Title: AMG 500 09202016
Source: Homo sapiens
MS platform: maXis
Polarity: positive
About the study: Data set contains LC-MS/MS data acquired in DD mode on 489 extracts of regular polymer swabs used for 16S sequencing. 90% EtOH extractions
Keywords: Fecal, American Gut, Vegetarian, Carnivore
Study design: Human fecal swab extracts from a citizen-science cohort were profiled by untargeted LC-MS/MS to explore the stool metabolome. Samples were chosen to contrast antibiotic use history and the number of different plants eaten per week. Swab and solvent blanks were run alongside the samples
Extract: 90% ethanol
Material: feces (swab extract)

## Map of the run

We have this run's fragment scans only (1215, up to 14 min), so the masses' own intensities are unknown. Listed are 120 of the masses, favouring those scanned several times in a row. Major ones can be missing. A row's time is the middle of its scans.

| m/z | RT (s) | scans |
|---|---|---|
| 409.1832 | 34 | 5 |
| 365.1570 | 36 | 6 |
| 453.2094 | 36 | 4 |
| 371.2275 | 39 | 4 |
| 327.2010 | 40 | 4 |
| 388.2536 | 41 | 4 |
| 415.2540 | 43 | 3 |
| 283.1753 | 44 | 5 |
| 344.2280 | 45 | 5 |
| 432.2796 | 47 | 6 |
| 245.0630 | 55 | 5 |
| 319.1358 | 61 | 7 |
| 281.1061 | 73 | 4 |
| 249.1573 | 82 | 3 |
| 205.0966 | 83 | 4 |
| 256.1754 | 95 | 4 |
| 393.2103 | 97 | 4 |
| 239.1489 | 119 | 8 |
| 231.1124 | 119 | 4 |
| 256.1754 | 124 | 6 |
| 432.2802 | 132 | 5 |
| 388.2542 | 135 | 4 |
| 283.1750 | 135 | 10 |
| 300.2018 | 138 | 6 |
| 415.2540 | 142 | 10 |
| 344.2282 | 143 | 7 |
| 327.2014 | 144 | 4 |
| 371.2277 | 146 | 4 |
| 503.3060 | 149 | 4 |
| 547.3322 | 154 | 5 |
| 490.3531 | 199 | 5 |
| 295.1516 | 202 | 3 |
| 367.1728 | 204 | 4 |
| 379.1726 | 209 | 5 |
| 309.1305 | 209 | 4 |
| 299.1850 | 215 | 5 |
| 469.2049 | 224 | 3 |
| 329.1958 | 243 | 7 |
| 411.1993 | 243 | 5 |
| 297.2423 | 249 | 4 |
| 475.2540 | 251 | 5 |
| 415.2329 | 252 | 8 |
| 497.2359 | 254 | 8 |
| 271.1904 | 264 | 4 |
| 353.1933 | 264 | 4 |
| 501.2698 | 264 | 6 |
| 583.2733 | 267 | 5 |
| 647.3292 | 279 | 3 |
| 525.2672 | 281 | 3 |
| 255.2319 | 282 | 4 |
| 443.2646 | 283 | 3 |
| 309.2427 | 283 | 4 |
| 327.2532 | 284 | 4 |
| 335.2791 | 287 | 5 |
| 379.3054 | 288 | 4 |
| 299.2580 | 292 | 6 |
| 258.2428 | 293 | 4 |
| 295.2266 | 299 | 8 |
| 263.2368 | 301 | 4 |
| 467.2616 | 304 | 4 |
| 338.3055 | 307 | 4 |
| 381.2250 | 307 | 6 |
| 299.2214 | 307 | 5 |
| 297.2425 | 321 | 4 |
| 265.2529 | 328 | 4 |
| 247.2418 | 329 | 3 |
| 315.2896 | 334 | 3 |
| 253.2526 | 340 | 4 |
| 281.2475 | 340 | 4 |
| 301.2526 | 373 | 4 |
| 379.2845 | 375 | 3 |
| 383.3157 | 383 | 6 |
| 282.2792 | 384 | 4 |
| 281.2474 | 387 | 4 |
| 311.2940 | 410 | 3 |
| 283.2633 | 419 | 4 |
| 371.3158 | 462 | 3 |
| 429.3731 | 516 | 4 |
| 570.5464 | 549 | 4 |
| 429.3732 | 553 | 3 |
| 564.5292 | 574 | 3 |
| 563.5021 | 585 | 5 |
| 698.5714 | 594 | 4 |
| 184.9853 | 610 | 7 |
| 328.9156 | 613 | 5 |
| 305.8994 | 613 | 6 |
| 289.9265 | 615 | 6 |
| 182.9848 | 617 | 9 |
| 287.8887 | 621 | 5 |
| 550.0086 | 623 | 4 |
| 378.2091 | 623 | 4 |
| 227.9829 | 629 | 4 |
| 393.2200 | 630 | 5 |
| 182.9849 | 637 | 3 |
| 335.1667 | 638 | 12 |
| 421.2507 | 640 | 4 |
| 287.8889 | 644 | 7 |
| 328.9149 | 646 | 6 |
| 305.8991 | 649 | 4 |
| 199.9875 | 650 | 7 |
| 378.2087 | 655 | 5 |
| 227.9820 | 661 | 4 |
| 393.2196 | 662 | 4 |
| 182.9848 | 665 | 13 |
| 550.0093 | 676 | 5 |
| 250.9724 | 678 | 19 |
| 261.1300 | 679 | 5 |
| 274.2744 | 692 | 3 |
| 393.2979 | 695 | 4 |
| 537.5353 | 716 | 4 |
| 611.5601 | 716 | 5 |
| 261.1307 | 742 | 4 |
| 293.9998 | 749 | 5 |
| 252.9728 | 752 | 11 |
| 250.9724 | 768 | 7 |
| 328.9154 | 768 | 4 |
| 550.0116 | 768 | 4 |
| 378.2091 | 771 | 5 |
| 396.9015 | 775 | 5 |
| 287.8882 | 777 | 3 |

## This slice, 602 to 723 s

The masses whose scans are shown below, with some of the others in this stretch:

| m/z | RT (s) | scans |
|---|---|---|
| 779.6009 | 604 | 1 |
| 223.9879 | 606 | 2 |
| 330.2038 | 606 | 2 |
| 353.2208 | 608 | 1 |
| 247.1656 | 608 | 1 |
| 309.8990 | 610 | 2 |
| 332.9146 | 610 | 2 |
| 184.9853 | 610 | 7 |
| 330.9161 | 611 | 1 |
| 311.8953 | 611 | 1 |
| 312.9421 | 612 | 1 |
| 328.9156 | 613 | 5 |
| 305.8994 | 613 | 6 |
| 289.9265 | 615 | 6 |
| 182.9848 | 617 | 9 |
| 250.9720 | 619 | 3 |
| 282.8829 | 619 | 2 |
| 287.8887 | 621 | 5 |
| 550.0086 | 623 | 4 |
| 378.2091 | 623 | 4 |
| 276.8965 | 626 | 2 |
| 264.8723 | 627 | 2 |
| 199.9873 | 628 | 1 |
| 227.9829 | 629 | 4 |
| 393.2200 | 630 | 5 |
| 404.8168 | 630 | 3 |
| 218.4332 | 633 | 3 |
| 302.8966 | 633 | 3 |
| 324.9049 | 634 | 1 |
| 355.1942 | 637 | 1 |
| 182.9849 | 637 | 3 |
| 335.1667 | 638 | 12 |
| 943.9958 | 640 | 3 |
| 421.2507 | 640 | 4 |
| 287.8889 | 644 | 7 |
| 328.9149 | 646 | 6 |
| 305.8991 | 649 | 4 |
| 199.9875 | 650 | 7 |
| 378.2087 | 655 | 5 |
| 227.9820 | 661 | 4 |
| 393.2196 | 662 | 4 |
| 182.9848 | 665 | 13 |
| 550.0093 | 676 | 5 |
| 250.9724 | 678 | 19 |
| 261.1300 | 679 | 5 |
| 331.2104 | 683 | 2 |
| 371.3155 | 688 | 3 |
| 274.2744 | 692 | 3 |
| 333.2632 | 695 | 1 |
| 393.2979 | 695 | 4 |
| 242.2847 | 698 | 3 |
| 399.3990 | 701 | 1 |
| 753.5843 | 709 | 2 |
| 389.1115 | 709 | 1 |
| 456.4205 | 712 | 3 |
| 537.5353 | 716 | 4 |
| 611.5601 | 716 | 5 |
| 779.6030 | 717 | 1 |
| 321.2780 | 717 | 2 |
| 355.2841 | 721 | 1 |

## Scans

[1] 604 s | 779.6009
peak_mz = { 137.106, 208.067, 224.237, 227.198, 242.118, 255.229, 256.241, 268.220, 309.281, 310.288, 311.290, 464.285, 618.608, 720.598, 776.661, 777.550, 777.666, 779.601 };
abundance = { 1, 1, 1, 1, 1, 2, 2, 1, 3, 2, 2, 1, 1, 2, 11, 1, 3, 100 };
Small ions: 137.106 C8H13N2+.

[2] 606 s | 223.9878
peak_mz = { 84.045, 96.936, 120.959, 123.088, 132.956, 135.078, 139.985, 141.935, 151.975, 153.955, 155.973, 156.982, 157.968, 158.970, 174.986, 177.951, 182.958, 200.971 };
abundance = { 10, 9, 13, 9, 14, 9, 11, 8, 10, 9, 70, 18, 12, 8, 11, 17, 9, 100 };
Likely inorganic or metal-containing ion.

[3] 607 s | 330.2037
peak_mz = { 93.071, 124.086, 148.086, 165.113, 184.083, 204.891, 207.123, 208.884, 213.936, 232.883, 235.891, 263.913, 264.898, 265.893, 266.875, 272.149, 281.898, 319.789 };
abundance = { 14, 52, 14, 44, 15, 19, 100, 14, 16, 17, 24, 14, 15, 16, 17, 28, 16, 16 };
Small ions: 165.113 C8H13N4+, 124.086 C6H10N3+.

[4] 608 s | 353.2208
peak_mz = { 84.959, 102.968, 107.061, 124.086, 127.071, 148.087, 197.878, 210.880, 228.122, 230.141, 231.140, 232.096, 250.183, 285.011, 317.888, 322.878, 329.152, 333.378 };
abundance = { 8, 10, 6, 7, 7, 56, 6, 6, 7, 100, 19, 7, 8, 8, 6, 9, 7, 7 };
Small ions: 148.087 C8H10N3+, 124.086 C6H10N3+.

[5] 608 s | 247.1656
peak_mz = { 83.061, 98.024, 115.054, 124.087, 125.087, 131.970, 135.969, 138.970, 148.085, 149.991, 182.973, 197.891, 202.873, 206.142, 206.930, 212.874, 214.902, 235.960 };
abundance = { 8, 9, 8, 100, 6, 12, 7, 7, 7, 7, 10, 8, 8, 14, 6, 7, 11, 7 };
Ion formula C12H19N6+; adduct and structure open. This scan alone may not settle the call.
Peak formulas, by exact mass: 124.087 C6H10N3+ | 83.061 C4H7N2+

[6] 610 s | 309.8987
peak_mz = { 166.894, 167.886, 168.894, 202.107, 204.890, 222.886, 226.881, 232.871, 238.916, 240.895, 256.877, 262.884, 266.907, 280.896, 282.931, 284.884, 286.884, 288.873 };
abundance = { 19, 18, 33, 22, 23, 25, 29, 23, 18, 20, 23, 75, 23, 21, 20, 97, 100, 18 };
Likely inorganic or metal-containing ion.

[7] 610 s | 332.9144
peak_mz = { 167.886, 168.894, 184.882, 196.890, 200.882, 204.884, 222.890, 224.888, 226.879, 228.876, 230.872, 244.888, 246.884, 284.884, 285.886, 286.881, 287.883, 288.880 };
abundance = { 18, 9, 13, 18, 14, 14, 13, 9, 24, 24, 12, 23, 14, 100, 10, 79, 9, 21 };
Likely inorganic or metal-containing ion.

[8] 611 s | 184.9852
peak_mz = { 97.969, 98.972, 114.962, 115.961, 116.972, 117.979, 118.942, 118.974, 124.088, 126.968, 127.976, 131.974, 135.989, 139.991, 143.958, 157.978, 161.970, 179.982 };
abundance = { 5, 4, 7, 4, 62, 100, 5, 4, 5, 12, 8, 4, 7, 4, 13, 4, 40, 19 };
Likely inorganic or metal-containing ion.

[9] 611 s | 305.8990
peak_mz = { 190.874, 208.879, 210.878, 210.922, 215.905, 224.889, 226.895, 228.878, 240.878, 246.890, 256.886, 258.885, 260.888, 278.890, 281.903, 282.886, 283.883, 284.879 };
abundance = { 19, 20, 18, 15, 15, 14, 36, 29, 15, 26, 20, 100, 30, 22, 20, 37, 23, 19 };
Likely inorganic or metal-containing ion.

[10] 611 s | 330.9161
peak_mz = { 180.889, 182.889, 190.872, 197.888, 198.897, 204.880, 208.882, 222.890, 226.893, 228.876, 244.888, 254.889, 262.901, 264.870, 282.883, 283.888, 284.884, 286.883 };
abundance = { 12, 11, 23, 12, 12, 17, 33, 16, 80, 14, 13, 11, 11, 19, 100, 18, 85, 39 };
Likely inorganic or metal-containing ion.

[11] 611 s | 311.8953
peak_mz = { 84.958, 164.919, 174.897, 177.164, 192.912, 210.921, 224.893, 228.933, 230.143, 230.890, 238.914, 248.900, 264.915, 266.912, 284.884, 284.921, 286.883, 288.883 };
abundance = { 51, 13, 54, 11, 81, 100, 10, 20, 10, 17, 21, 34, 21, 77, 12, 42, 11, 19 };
Likely inorganic or metal-containing ion.

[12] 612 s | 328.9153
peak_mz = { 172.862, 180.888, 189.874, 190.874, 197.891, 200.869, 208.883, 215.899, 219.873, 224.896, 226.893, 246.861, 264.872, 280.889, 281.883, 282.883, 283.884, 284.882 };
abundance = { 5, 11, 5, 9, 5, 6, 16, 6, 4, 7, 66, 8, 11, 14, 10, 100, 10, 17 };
Likely inorganic or metal-containing ion.

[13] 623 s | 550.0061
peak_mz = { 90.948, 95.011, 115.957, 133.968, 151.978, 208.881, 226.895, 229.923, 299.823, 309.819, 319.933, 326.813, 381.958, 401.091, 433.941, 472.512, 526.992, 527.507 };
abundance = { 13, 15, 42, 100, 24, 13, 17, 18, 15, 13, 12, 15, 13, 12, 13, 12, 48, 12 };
Likely inorganic or metal-containing ion.

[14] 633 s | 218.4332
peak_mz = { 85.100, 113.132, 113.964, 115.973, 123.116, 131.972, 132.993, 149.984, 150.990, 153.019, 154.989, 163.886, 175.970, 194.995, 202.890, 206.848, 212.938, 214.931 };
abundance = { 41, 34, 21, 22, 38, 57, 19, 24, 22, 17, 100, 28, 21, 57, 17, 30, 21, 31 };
Not annotated.

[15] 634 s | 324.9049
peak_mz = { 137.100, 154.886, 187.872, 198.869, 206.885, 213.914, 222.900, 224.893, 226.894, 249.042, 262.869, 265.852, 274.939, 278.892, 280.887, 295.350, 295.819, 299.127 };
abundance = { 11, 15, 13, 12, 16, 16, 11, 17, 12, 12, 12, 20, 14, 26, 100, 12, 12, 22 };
Likely inorganic or metal-containing ion.

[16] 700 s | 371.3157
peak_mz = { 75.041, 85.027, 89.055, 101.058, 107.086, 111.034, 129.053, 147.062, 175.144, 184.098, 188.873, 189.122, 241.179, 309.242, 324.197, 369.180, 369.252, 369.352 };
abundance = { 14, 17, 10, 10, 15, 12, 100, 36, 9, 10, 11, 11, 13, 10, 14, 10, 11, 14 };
Ion formula C22H43O4+; adduct and structure open. Some main peaks are unassigned, so the spectrum may be mixed.

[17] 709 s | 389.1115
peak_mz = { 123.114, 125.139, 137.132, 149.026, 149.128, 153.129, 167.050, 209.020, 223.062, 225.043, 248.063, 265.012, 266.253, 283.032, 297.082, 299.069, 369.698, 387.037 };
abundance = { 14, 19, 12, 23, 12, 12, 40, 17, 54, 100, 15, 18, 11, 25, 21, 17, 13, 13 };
Small ions: 149.128 C6H17N2O2+, 137.132 C10H17+.

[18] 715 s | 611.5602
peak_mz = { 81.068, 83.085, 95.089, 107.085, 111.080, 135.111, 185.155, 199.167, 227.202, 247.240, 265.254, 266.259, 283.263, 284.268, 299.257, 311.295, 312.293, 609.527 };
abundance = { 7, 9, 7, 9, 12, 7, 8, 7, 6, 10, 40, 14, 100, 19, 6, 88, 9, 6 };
Tentative composition C38H75O5+.

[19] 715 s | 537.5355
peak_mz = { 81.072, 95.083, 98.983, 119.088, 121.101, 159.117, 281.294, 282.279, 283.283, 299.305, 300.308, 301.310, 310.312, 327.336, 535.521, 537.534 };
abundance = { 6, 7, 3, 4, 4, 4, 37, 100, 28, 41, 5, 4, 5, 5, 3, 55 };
Tentatively N-[2-(hexadecanoylamino)ethyl]hexadecanamide, CCCCCCCCCCCCCCCC(=O)NCCNC(=O)CCCCCCCCCCCCCCC or a related isomer (C34H68N2O2, [M+H]+). Likely class: Fatty Acyls.
Peak formulas, by exact mass: 537.534 C34H69N2O2+ (precursor) | 327.336 C20H43N2O+ | 299.305 C18H39N2O+ | 282.279 C18H36NO+ | 281.294 C18H37N2+

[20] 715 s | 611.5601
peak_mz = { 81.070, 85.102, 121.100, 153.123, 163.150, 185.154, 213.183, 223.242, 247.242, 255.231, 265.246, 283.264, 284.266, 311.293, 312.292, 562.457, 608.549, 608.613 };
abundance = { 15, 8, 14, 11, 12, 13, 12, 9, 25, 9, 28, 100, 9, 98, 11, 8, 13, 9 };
Tentative composition C38H75O5+.

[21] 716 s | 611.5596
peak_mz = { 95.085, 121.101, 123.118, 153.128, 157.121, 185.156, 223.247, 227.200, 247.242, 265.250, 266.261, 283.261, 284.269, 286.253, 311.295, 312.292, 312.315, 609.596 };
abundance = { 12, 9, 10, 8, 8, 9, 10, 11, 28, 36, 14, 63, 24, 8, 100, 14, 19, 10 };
Tentative composition C38H75O5+.

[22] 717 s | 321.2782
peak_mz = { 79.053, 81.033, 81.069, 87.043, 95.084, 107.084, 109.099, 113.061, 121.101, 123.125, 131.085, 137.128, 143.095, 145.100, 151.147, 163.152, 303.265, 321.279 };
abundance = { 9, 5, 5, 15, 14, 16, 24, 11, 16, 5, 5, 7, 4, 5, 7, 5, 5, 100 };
Mass differences fit H2O to 303.265. Small ions: 151.147 C11H19+, 121.101 C9H13+, 81.069 C6H9+, 81.033 C5H5O+.

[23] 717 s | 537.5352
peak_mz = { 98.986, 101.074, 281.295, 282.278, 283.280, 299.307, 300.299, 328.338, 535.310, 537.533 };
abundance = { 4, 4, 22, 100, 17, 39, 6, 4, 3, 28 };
Tentatively N-[2-(hexadecanoylamino)ethyl]hexadecanamide, CCCCCCCCCCCCCCCC(=O)NCCNC(=O)CCCCCCCCCCCCCCC or a related isomer (C34H68N2O2, [M+H]+). Likely class: Fatty Acyls.
Peak formulas, by exact mass: 537.533 C34H69N2O2+ (precursor) | 282.278 C18H36NO+
Candidates for C34H68N2O2 [M+H]+, with the chance of each: N-[2-(hexadecanoylamino)ethyl]hexadecanamide, CCCCCCCCCCCCCCCC(=O)NCCNC(=O)CCCCCCCCCCCCCCC 0.40 | not listed 0.60

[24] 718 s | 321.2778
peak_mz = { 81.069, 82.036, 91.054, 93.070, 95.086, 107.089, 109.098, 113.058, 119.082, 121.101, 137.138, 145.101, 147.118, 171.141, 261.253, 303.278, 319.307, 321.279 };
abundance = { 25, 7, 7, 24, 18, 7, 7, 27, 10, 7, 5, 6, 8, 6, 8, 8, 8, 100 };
Ion formula C21H37O2+; adduct and structure open. This scan alone may not settle the call.

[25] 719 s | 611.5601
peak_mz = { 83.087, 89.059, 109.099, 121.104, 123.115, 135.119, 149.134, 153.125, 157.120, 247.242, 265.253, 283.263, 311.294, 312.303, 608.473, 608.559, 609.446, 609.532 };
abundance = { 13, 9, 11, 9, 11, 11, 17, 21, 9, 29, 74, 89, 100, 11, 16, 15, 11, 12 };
Tentative composition C38H75O5+.

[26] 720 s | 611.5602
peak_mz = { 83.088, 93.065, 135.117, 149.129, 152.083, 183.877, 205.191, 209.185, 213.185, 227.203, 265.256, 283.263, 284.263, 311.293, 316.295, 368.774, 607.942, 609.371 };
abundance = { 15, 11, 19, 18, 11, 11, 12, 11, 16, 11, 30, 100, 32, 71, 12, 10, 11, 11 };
Tentative composition C38H75O5+.
Peak formulas, by exact mass: 311.293 C20H39O2+ | 283.263 C18H35O2+ | 213.185 C13H25O2+ | 152.083 C9H12O2+• | 135.117 C10H15+
Candidates for C38H74O5 [M+H]+, with the chance of each: (18-ethoxy-18-oxooctadecan-7-yl) 12-hydroxyoctadecanoate, CCCCCCC(O)CCCCCCCCCCC(=O)OC(CCCCCC)CCCCCCCCCCC(=O)OCC 0.11 | 2-(2-hexadecanoyloxyethoxy)ethyl octadecanoate, CCCCCCCCCCCCCCCCCC(=O)OCCOCCOC(=O)CCCCCCCCCCCCCCC 0.05 | not listed 0.84

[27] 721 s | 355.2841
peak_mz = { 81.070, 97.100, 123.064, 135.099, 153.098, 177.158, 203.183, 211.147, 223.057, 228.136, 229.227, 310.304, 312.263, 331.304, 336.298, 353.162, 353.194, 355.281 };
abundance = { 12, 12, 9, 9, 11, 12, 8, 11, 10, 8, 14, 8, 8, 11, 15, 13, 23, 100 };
Tentative composition C21H39O4+.

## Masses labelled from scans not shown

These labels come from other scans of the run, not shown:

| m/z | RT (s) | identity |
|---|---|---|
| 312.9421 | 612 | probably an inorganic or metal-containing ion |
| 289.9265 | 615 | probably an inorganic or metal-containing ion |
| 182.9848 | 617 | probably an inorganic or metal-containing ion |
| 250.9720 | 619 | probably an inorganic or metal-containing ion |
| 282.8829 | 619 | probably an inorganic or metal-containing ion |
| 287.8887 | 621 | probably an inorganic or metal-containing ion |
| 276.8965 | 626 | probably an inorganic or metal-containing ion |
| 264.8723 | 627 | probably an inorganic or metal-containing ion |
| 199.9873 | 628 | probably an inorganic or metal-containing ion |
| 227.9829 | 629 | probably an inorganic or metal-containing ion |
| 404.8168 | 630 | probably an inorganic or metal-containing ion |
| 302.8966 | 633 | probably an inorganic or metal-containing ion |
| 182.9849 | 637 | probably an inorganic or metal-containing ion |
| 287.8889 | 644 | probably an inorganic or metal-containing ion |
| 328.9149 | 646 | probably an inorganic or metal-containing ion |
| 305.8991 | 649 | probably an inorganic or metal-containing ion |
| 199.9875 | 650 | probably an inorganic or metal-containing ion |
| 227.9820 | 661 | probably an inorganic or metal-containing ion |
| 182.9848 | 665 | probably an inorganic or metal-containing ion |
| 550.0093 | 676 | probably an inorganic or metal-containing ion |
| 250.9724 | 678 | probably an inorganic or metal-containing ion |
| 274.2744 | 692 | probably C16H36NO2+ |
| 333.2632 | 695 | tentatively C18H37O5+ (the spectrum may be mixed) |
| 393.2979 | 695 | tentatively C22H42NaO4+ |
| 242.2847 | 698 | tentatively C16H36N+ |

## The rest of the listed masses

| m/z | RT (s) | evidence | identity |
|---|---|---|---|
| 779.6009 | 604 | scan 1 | unknown |
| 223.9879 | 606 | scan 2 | probably an inorganic or metal-containing ion |
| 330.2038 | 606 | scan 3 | unknown |
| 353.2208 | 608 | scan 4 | unknown |
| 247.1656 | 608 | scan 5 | probably C12H19N6+ |
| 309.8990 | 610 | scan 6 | probably an inorganic or metal-containing ion |
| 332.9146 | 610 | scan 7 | probably an inorganic or metal-containing ion |
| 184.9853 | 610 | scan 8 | probably an inorganic or metal-containing ion |
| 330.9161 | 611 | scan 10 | probably an inorganic or metal-containing ion |
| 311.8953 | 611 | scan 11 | probably an inorganic or metal-containing ion |
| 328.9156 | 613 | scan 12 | probably an inorganic or metal-containing ion |
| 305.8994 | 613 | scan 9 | probably an inorganic or metal-containing ion |
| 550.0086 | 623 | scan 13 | probably an inorganic or metal-containing ion |
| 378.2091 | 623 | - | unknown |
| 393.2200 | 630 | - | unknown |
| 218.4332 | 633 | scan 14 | unknown |
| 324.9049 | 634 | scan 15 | probably an inorganic or metal-containing ion |
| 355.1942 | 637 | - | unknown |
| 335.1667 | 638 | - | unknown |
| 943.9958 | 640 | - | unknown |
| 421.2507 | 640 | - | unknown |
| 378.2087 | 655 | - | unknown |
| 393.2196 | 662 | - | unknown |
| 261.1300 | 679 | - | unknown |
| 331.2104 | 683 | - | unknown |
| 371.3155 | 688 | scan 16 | probably C22H43O4+ (the spectrum may be mixed) |
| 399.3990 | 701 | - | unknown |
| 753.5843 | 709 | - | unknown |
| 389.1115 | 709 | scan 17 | unknown |
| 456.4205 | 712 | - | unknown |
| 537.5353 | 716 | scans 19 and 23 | tentatively N-[2-(hexadecanoylamino)ethyl]hexadecanamide or an isomer, C34H68N2O2 [M+H]+, usually a lab contaminant |
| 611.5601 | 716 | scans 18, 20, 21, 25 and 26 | tentatively C38H75O5+ |
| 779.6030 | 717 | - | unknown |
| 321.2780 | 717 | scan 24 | probably C21H37O2+ |
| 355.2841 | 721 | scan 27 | tentatively C21H39O4+ |